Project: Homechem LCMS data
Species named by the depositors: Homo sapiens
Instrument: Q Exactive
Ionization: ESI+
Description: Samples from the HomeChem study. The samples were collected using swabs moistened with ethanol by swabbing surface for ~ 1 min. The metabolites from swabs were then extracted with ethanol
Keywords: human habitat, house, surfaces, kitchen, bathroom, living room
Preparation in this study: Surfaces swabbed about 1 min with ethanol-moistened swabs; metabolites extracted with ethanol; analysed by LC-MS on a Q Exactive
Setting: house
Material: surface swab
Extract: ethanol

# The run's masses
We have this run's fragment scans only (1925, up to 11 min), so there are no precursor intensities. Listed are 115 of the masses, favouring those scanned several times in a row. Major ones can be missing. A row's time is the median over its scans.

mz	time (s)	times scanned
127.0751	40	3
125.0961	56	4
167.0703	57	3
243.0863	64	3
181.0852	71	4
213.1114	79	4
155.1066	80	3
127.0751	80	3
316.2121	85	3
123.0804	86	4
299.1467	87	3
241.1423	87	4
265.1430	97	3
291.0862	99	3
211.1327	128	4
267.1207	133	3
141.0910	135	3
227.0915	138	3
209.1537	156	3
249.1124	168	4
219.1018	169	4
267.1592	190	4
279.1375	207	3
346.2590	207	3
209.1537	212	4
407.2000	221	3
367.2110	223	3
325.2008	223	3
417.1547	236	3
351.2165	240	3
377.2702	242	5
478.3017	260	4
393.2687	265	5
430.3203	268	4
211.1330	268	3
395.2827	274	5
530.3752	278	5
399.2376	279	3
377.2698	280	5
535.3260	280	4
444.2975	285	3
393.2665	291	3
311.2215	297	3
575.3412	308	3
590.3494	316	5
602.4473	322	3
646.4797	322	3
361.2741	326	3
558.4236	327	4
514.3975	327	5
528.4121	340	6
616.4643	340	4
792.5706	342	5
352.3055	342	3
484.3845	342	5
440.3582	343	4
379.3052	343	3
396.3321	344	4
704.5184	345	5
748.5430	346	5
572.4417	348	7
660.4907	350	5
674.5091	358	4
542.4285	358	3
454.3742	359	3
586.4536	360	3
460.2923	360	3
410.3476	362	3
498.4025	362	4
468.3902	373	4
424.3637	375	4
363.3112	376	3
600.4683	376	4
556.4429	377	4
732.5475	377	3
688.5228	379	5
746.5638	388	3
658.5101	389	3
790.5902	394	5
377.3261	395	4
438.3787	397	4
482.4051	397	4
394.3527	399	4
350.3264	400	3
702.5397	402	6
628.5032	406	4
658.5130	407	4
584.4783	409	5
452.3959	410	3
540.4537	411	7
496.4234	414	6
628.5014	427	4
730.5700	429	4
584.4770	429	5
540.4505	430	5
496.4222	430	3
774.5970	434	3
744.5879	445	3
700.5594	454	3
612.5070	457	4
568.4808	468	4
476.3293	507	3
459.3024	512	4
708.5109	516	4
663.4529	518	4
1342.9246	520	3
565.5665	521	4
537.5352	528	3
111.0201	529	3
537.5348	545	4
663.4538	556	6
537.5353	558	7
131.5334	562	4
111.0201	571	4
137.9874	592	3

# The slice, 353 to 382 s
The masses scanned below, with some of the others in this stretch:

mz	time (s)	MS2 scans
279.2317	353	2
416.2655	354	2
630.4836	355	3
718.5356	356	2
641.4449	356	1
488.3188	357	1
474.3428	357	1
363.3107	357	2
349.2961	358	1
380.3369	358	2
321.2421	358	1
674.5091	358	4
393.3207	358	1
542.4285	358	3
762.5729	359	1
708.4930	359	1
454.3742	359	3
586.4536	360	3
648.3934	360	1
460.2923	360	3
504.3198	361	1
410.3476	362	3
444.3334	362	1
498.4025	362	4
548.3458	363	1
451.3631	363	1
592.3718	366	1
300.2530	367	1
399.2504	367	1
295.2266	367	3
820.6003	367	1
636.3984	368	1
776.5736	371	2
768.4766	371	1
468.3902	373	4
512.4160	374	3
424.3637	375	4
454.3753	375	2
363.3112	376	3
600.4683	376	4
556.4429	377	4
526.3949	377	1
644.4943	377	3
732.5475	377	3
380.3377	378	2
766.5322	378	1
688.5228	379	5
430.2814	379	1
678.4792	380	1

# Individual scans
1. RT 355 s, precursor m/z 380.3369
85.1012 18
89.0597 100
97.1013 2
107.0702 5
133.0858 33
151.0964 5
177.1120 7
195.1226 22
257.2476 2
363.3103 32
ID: Likely 3,6,9,12-Tetraoxatetracosan-1-ol, CCCCCCCCCCCCOCCOCCOCCOCCO or a close isomer (C20H42O5, [M+NH4]+). Likely class: Organooxygen compounds.
Peaks: 85.1012 = C6H13+ | 107.0702 = C4H11O3+ | 151.0964 = C6H15O4+ | 195.1226 = C8H19O5+ | 363.3103 = C20H43O5+ loss of NH3

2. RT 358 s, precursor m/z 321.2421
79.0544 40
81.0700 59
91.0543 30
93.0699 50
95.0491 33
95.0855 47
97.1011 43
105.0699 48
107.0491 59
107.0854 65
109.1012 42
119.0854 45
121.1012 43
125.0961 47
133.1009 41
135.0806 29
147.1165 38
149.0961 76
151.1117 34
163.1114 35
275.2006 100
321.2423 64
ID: Tentatively the lipid FA 18:4;O ethyl ester (C20H32O3, [M+H]+).
Peaks: 79.0544 = C6H7+ | 81.0700 = C6H9+ | 91.0543 = C7H7+ | 93.0699 = C7H9+ | 95.0491 = C6H7O+ | 95.0855 = C7H11+ | 97.1011 = C7H13+ | 105.0699 = C8H9+ | 107.0491 = C7H7O+ | 107.0854 = C8H11+ | 109.1012 = C8H13+ | 119.0854 = C9H11+ | 121.1012 = C9H13+ | 125.0961 = C8H13O+ | 133.1009 = C10H13+ | 135.0806 = C9H11O+ | 147.1165 = C11H15+ | 149.0961 = C10H13O+ | 151.1117 = C10H15O+ | 163.1114 = C11H15O+ | 275.2006 = C18H27O2+ loss of C2H6O | 321.2423 = C20H33O3+ (precursor)

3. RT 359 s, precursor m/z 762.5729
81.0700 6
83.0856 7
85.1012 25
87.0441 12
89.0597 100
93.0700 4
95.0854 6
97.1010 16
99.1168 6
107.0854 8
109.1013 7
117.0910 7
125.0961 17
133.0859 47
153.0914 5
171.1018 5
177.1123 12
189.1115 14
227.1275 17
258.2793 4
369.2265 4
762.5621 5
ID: Fragments with one fitting formula: 171.1018 C9H15O3+, 153.0914 C9H13O2+, 133.0859 C6H13O3+, 125.0961 C8H13O+, 117.0910 C6H13O2+, 109.1013 C8H13+, 107.0854 C8H11+, 99.1168 C7H15+, 97.1010 C7H13+, 95.0854 C7H11+, 89.0597 C4H9O2+, 87.0441 C4H7O2+, 85.1012 C6H13+, 83.0856 C6H11+, 81.0700 C6H9+.

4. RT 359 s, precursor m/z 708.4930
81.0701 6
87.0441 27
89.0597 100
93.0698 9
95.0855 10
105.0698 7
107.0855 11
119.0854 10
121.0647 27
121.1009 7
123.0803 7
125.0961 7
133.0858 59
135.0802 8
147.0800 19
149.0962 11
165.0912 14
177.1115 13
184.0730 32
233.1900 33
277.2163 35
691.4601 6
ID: Fragments with one fitting formula: 149.0962 C10H13O+, 133.0858 C6H13O3+, 125.0961 C8H13O+, 123.0803 C8H11O+, 121.1009 C9H13+, 121.0647 C8H9O+, 119.0854 C9H11+, 107.0855 C8H11+, 105.0698 C8H9+, 95.0855 C7H11+, 93.0698 C7H9+, 89.0597 C4H9O2+, 87.0441 C4H7O2+, 81.0701 C6H9+.

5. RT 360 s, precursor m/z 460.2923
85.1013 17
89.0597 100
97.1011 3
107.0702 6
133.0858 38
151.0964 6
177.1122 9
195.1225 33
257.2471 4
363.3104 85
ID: Likely CCCCCCCCCCCCOCCOCCOCCOCCOS(=O)(=O)O or a close isomer (C20H42O8S, [M+NH4]+). Likely class: Organic sulfuric acids and derivatives.
Peaks: 85.1013 = C6H13+ | 89.0597 = C4H9O2+ | 107.0702 = C4H11O3+ | 133.0858 = C6H13O3+ | 151.0964 = C6H15O4+ | 177.1122 = C8H17O4+ | 195.1225 = C8H19O5+ | 257.2471 = C16H33O2+ | 363.3104 = C20H43O5+ loss of H3NO3S

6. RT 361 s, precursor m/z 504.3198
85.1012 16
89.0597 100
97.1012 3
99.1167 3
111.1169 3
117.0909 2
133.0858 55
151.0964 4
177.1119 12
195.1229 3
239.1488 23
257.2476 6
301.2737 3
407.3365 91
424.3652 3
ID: Likely C12-alkyl-5-ethoxy-sulfate, CCCCCCCCCCCCOCCOCCOCCOCCOCCOS(=O)(=O)O or a close isomer (C22H46O9S, [M+NH4]+). Likely class: Organic sulfuric acids and derivatives.
Peaks: 85.1012 = C6H13+ | 89.0597 = C4H9O2+ | 133.0858 = C6H13O3+ | 151.0964 = C6H15O4+ | 177.1119 = C8H17O4+ | 239.1488 = C10H23O6+ | 257.2476 = C16H33O2+ | 407.3365 = C22H47O6+ loss of H3NO3S

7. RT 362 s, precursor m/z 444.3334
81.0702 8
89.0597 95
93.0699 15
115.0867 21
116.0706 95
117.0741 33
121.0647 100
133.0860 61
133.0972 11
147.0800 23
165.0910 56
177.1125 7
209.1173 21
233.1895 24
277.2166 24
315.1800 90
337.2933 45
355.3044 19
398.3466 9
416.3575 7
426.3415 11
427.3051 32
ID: Ion formula probably C24H46NO6+. This scan alone may not settle the call.
Peaks: 81.0702 = C6H9+ | 93.0699 = C7H9+ | 121.0647 = C8H9O+ | 147.0800 = C10H11O+ | 165.0910 = C10H13O2+ | 209.1173 = C12H17O3+ | 233.1895 = C16H25O+ | 315.1800 = C16H27O6+ | 427.3051 = C24H43O6+ loss of NH3

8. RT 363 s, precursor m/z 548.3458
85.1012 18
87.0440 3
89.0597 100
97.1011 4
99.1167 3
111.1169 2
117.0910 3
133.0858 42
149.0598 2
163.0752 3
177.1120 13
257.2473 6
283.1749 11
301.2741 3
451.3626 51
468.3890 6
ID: Tentatively CCCCCCCCCCCCOCCOCCOCCOCCOCCOCCOS(=O)(=O)O or a related isomer (C24H50O10S, [M+NH4]+). Likely class: Organic sulfuric acids and derivatives.
Peaks: 85.1012 = C6H13+ | 89.0597 = C4H9O2+ | 133.0858 = C6H13O3+ | 177.1120 = C8H17O4+ | 257.2473 = C16H33O2+ | 283.1749 = C12H27O7+ | 451.3626 = C24H51O7+ loss of H3NO3S

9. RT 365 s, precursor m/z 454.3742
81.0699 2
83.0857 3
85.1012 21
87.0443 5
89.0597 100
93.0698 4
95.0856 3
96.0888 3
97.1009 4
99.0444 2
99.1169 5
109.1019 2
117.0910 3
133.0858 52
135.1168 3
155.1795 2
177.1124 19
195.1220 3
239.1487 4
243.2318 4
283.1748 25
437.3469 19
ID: Tentatively CCCCCCCCCCCOCCOCCOCCOCCOCCOCCO or a related isomer (C23H48O7, [M+NH4]+). Likely class: Organooxygen compounds.
Peaks: 85.1012 = C6H13+ | 87.0443 = C4H7O2+ | 89.0597 = C4H9O2+ | 97.1009 = C7H13+ | 99.1169 = C7H15+ | 133.0858 = C6H13O3+ | 177.1124 = C8H17O4+ | 239.1487 = C10H23O6+ | 283.1748 = C12H27O7+ | 437.3469 = C23H49O7+ loss of NH3

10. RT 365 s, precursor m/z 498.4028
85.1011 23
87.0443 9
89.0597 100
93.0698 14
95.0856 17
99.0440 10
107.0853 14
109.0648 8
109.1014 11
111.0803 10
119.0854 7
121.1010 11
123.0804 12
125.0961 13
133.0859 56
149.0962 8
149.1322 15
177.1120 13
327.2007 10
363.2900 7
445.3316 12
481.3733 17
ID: Ion formula probably C25H56NO8+. This scan alone may not settle the call.
Peaks: 85.1011 = C6H13+ | 87.0443 = C4H7O2+ | 89.0597 = C4H9O2+ | 93.0698 = C7H9+ | 95.0856 = C7H11+ | 99.0440 = C5H7O2+ | 107.0853 = C8H11+ | 109.0648 = C7H9O+ | 109.1014 = C8H13+ | 111.0803 = C7H11O+ | 119.0854 = C9H11+ | 121.1010 = C9H13+ | 123.0804 = C8H11O+ | 125.0961 = C8H13O+ | 133.0859 = C6H13O3+ | 149.0962 = C10H13O+ | 149.1322 = C11H17+ | 177.1120 = C8H17O4+ | 327.2007 = C14H31O8+ | 481.3733 = C25H53O8+ loss of NH3
Ranked candidates for C25H52O8 [M+NH4]+: 24% CCCCCCCCCCCOCCOCCOCCOCCOCCOCCOCCO | 76% not listed

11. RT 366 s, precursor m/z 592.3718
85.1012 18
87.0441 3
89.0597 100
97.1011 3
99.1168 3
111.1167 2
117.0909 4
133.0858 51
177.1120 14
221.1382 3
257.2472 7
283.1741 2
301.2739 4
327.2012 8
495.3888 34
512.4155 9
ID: Tentatively CCCCCCCCCCCCOCCOCCOCCOCCOCCOCCOCCOS(=O)(=O)O or a related isomer (C26H54O11S, [M+NH4]+). Likely class: Organic sulfuric acids and derivatives.
Peaks: 85.1012 = C6H13+ | 89.0597 = C4H9O2+ | 117.0909 = C6H13O2+ | 133.0858 = C6H13O3+ | 177.1120 = C8H17O4+ | 257.2472 = C16H33O2+ | 327.2012 = C14H31O8+ | 495.3888 = C26H55O8+ loss of H3NO3S

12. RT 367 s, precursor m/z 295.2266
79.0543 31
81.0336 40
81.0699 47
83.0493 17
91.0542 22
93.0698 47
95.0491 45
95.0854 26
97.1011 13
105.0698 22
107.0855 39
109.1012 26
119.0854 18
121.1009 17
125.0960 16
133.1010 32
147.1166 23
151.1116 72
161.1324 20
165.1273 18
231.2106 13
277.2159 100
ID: Ion C18H31O3+, likely [M+H]+ of C18H30O3; structure open. Likely class: Fatty Acyls.
Peaks: 79.0543 = C6H7+ | 81.0336 = C5H5O+ | 81.0699 = C6H9+ | 83.0493 = C5H7O+ | 91.0542 = C7H7+ | 93.0698 = C7H9+ | 95.0491 = C6H7O+ | 95.0854 = C7H11+ | 97.1011 = C7H13+ | 105.0698 = C8H9+ | 107.0855 = C8H11+ | 109.1012 = C8H13+ | 119.0854 = C9H11+ | 121.1009 = C9H13+ | 125.0960 = C8H13O+ | 133.1010 = C10H13+ | 147.1166 = C11H15+ | 151.1116 = C10H15O+ | 161.1324 = C12H17+ | 165.1273 = C11H17O+ | 231.2106 = C17H27+ loss of CH2O2 + H2O | 277.2159 = C18H29O2+ loss of H2O

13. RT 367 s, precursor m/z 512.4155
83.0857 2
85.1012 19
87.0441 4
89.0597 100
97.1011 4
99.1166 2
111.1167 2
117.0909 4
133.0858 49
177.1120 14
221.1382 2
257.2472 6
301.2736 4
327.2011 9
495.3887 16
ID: Likely Dodecylheptaglycol, CCCCCCCCCCCCOCCOCCOCCOCCOCCOCCOCCO or a close isomer (C26H54O8, [M+NH4]+). Likely class: Organooxygen compounds.
Peaks: 85.1012 = C6H13+ | 87.0441 = C4H7O2+ | 89.0597 = C4H9O2+ | 97.1011 = C7H13+ | 117.0909 = C6H13O2+ | 133.0858 = C6H13O3+ | 177.1120 = C8H17O4+ | 257.2472 = C16H33O2+ | 327.2011 = C14H31O8+ | 495.3887 = C26H55O8+ loss of NH3

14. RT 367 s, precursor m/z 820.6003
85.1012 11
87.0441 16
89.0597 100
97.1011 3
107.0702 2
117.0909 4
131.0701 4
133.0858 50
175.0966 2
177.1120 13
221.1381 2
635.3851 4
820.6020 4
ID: Tentatively CCCCCCCCCCCCOCCOCCOCCOCCOCCOCCOCCOCCOCCOCCOCCOCCOCCOCCO or a related isomer (C40H82O15, [M+NH4]+). Likely class: Organooxygen compounds.
Peaks: 85.1012 = C6H13+ | 87.0441 = C4H7O2+ | 89.0597 = C4H9O2+ | 117.0909 = C6H13O2+ | 133.0858 = C6H13O3+ | 177.1120 = C8H17O4+ | 635.3851 = C28H59O15+ | 820.6020 = C40H86NO15+ (precursor)

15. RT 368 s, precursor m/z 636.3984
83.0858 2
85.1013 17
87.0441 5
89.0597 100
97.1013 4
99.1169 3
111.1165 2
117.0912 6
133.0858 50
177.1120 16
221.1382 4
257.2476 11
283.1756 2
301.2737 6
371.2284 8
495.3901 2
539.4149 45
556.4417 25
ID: Likely CCCCCCCCCCCCOCCOCCOCCOCCOCCOCCOCCOCCOS(=O)(=O)O or a close isomer (C28H58O12S, [M+NH4]+). Likely class: Organic sulfuric acids and derivatives.
Peaks: 85.1013 = C6H13+ | 87.0441 = C4H7O2+ | 89.0597 = C4H9O2+ | 117.0912 = C6H13O2+ | 133.0858 = C6H13O3+ | 177.1120 = C8H17O4+ | 257.2476 = C16H33O2+ | 301.2737 = C18H37O3+ | 371.2284 = C16H35O9+ | 539.4149 = C28H59O9+ loss of H3NO3S

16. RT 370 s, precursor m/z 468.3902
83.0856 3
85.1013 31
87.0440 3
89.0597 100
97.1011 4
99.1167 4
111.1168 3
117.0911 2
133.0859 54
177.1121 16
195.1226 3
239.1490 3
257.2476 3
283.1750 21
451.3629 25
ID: Ion C24H54NO7+, likely [M+NH4]+ of C24H50O7; structure open. Likely class: Organooxygen compounds.
Peaks: 85.1013 = C6H13+ | 283.1750 = C12H27O7+ | 451.3629 = C24H51O7+ loss of NH3
Ranked candidates for C24H50O7 [M+NH4]+: 38% Hexaethylene glycol monododecyl ether, CCCCCCCCCCCCOCCOCCOCCOCCOCCOCCO | 5% CCCCCCCCCCC(C)OCCOCCOCCOCCOCCOCCO (in silico) | 57% not listed

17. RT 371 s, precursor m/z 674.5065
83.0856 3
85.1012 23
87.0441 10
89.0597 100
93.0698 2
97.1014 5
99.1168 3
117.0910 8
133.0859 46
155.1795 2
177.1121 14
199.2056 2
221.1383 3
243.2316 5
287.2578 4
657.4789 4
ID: Tentatively CCCCCCCCCCCOCCOCCOCCOCCOCCOCCOCCOCCOCCOCCOCCO or a related isomer (C33H68O12, [M+NH4]+). Likely class: Organooxygen compounds.
Peaks: 85.1012 = C6H13+ | 87.0441 = C4H7O2+ | 89.0597 = C4H9O2+ | 97.1014 = C7H13+ | 117.0910 = C6H13O2+ | 133.0859 = C6H13O3+ | 177.1121 = C8H17O4+ | 243.2316 = C15H31O2+ | 657.4789 = C33H69O12+ loss of NH3

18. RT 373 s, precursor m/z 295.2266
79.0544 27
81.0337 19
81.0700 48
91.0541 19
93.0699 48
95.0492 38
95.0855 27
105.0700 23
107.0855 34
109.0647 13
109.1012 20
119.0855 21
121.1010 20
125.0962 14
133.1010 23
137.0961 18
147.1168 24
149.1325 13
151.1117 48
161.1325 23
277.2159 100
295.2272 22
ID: Ion C18H31O3+, likely [M+H]+ of C18H30O3; structure open. Likely class: Fatty Acyls.
Peaks: 79.0544 = C6H7+ | 81.0337 = C5H5O+ | 81.0700 = C6H9+ | 91.0541 = C7H7+ | 93.0699 = C7H9+ | 95.0492 = C6H7O+ | 95.0855 = C7H11+ | 105.0700 = C8H9+ | 107.0855 = C8H11+ | 109.0647 = C7H9O+ | 109.1012 = C8H13+ | 119.0855 = C9H11+ | 121.1010 = C9H13+ | 125.0962 = C8H13O+ | 133.1010 = C10H13+ | 137.0961 = C9H13O+ | 147.1168 = C11H15+ | 149.1325 = C11H17+ | 151.1117 = C10H15O+ | 161.1325 = C12H17+ | 277.2159 = C18H29O2+ loss of H2O | 295.2272 = C18H31O3+ (precursor)

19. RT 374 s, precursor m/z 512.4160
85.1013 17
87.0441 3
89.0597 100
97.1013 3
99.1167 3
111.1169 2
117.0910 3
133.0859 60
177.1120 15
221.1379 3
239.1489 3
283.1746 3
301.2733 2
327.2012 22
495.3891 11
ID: Likely Dodecylheptaglycol, CCCCCCCCCCCCOCCOCCOCCOCCOCCOCCOCCO or a close isomer (C26H54O8, [M+NH4]+). Likely class: Organooxygen compounds.
Peaks: 85.1013 = C6H13+ | 89.0597 = C4H9O2+ | 133.0859 = C6H13O3+ | 177.1120 = C8H17O4+ | 327.2012 = C14H31O8+ | 495.3891 = C26H55O8+ loss of NH3

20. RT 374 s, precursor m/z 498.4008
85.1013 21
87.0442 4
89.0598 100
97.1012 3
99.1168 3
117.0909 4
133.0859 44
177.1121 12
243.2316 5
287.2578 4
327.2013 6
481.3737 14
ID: Tentatively CCCCCCCCCCCOCCOCCOCCOCCOCCOCCOCCO or a related isomer (C25H52O8, [M+NH4]+). Likely class: Organooxygen compounds.
Peaks: 85.1013 = C6H13+ | 89.0598 = C4H9O2+ | 133.0859 = C6H13O3+ | 177.1121 = C8H17O4+ | 243.2316 = C15H31O2+ | 327.2013 = C14H31O8+ | 481.3737 = C25H53O8+ loss of NH3

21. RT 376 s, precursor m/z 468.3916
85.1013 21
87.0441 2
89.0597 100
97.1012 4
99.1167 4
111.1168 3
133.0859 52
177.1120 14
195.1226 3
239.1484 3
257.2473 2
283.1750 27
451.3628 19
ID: Ion C24H54NO7+, likely [M+NH4]+ of C24H50O7; structure open. Likely class: Organooxygen compounds.
Peaks: 85.1013 = C6H13+ | 283.1750 = C12H27O7+ | 451.3628 = C24H51O7+ loss of NH3
Ranked candidates for C24H50O7 [M+NH4]+: 38% Hexaethylene glycol monododecyl ether, CCCCCCCCCCCCOCCOCCOCCOCCOCCOCCO | 5% CCCCCCCCCCC(C)OCCOCCOCCOCCOCCOCCO (in silico) | 57% not listed

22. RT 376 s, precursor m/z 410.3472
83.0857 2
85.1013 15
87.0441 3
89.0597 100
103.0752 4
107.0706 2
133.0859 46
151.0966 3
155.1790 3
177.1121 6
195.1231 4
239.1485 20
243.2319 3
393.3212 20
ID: Tentatively 2-[2-[2-[2-(2-undecoxyethoxy)ethoxy]ethoxy]ethoxy]ethanol, CCCCCCCCCCCOCCOCCOCCOCCOCCO or a related isomer (C21H44O6, [M+NH4]+). Likely class: Organooxygen compounds.
Peaks: 85.1013 = C6H13+ | 239.1485 = C10H23O6+ | 393.3212 = C21H45O6+ loss of NH3

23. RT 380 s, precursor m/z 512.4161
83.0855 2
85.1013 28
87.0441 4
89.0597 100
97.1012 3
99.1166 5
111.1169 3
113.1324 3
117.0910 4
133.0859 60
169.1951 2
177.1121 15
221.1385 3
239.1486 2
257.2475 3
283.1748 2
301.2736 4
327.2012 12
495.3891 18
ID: Likely Dodecylheptaglycol, CCCCCCCCCCCCOCCOCCOCCOCCOCCOCCOCCO or a close isomer (C26H54O8, [M+NH4]+). Likely class: Organooxygen compounds.
Peaks: 85.1013 = C6H13+ | 89.0597 = C4H9O2+ | 99.1166 = C7H15+ | 133.0859 = C6H13O3+ | 177.1121 = C8H17O4+ | 327.2012 = C14H31O8+ | 495.3891 = C26H55O8+ loss of NH3

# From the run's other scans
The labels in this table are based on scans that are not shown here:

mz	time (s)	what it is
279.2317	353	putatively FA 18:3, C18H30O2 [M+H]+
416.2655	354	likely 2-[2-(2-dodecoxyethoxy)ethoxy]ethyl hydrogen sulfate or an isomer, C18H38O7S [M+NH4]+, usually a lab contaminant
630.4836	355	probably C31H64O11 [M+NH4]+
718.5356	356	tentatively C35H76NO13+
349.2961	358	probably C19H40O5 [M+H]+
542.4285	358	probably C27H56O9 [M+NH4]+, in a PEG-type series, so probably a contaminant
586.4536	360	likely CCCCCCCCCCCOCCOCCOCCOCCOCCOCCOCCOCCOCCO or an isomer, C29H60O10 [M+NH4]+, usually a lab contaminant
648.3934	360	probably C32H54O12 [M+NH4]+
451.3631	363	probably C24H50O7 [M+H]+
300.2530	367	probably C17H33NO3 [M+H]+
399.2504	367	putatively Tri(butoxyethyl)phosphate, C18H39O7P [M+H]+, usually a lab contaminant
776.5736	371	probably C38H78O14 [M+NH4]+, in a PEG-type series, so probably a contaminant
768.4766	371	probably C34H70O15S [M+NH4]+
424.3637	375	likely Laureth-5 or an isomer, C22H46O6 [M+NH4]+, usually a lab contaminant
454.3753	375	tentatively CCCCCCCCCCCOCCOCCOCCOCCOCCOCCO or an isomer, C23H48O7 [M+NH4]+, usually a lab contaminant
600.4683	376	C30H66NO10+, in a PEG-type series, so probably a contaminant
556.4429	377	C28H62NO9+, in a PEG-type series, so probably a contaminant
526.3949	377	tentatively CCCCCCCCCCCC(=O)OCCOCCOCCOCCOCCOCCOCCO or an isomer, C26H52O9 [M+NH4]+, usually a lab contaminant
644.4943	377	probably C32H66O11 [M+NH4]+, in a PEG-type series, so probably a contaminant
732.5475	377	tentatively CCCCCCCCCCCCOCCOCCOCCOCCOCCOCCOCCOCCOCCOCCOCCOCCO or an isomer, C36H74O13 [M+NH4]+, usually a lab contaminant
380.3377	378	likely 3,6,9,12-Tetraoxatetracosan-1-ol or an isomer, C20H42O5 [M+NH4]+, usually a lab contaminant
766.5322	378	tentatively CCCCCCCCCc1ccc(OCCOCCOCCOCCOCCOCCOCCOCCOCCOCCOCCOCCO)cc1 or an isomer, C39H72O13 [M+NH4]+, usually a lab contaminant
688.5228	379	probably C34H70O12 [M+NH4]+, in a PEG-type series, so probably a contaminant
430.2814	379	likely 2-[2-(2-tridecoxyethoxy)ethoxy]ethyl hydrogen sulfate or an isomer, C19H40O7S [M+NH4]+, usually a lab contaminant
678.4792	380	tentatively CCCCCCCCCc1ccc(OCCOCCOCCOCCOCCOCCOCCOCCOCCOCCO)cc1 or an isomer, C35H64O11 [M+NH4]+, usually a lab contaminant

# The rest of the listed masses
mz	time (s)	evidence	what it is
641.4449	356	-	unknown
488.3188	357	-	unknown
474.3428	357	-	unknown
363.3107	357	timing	probably [M+H]+ of the molecule that gives 380.3369 (likely 3,6,9,12-Tetraoxatetracosan-1-ol or an isomer), usually a lab contaminant
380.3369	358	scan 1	likely 3,6,9,12-Tetraoxatetracosan-1-ol or an isomer, C20H42O5 [M+NH4]+, usually a lab contaminant
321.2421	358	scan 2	tentatively FA 18:4;O ethyl ester, C20H32O3 [M+H]+
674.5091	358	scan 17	tentatively CCCCCCCCCCCOCCOCCOCCOCCOCCOCCOCCOCCOCCOCCOCCO or an isomer, C33H68O12 [M+NH4]+, usually a lab contaminant
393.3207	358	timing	probably [M+H]+ of the molecule that gives 410.3476 (C21H44O6), usually a lab contaminant
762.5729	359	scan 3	unknown
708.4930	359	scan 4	unknown
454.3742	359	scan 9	tentatively CCCCCCCCCCCOCCOCCOCCOCCOCCOCCO or an isomer, C23H48O7 [M+NH4]+, usually a lab contaminant
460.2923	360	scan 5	likely CCCCCCCCCCCCOCCOCCOCCOCCOS(=O)(=O)O or an isomer, C20H42O8S [M+NH4]+, usually a lab contaminant
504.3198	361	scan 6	likely C12-alkyl-5-ethoxy-sulfate or an isomer, C22H46O9S [M+NH4]+, usually a lab contaminant
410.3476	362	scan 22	tentatively 2-[2-[2-[2-(2-undecoxyethoxy)ethoxy]ethoxy]ethoxy]ethanol or an isomer, C21H44O6 [M+NH4]+, usually a lab contaminant
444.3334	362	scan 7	tentatively C24H46NO6+
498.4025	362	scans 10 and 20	tentatively CCCCCCCCCCCOCCOCCOCCOCCOCCOCCOCCO or an isomer, C25H52O8 [M+NH4]+, usually a lab contaminant
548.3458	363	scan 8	tentatively CCCCCCCCCCCCOCCOCCOCCOCCOCCOCCOS(=O)(=O)O or an isomer, C24H50O10S [M+NH4]+, usually a lab contaminant
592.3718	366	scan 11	tentatively CCCCCCCCCCCCOCCOCCOCCOCCOCCOCCOCCOS(=O)(=O)O or an isomer, C26H54O11S [M+NH4]+, usually a lab contaminant
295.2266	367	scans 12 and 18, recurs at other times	probably C18H30O3 [M+H]+ (perhaps background, or a peak's tail)
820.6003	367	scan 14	tentatively CCCCCCCCCCCCOCCOCCOCCOCCOCCOCCOCCOCCOCCOCCOCCOCCOCCOCCO or an isomer, C40H82O15 [M+NH4]+, usually a lab contaminant
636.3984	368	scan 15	likely CCCCCCCCCCCCOCCOCCOCCOCCOCCOCCOCCOCCOS(=O)(=O)O or an isomer, C28H58O12S [M+NH4]+, usually a lab contaminant
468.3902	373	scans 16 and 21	probably C24H50O7 [M+NH4]+, in a PEG-type series, so probably a contaminant
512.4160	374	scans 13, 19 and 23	likely Dodecylheptaglycol or an isomer, C26H54O8 [M+NH4]+, usually a lab contaminant
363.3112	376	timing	probably [M+H]+ of the molecule that gives 380.3377 (likely 3,6,9,12-Tetraoxatetracosan-1-ol or an isomer), usually a lab contaminant

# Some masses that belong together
- At 358 s, 2 masses probably come from one molecule, likely 3,6,9,12-Tetraoxatetracosan-1-ol or an isomer (C20H42O5), usually a lab contaminant: 380.3369 [M+NH4]+ and 363.3107 [M+H]+.
- At 362 s, 2 masses probably come from one molecule, tentatively 2-[2-[2-[2-(2-undecoxyethoxy)ethoxy]ethoxy]ethoxy]ethanol or an isomer (C21H44O6), usually a lab contaminant: 410.3476 [M+NH4]+ and 393.3207 [M+H]+.
- At 378 s, 2 masses probably come from one molecule, likely 3,6,9,12-Tetraoxatetracosan-1-ol or an isomer (C20H42O5), usually a lab contaminant: 380.3377 [M+NH4]+ and 363.3112 [M+H]+.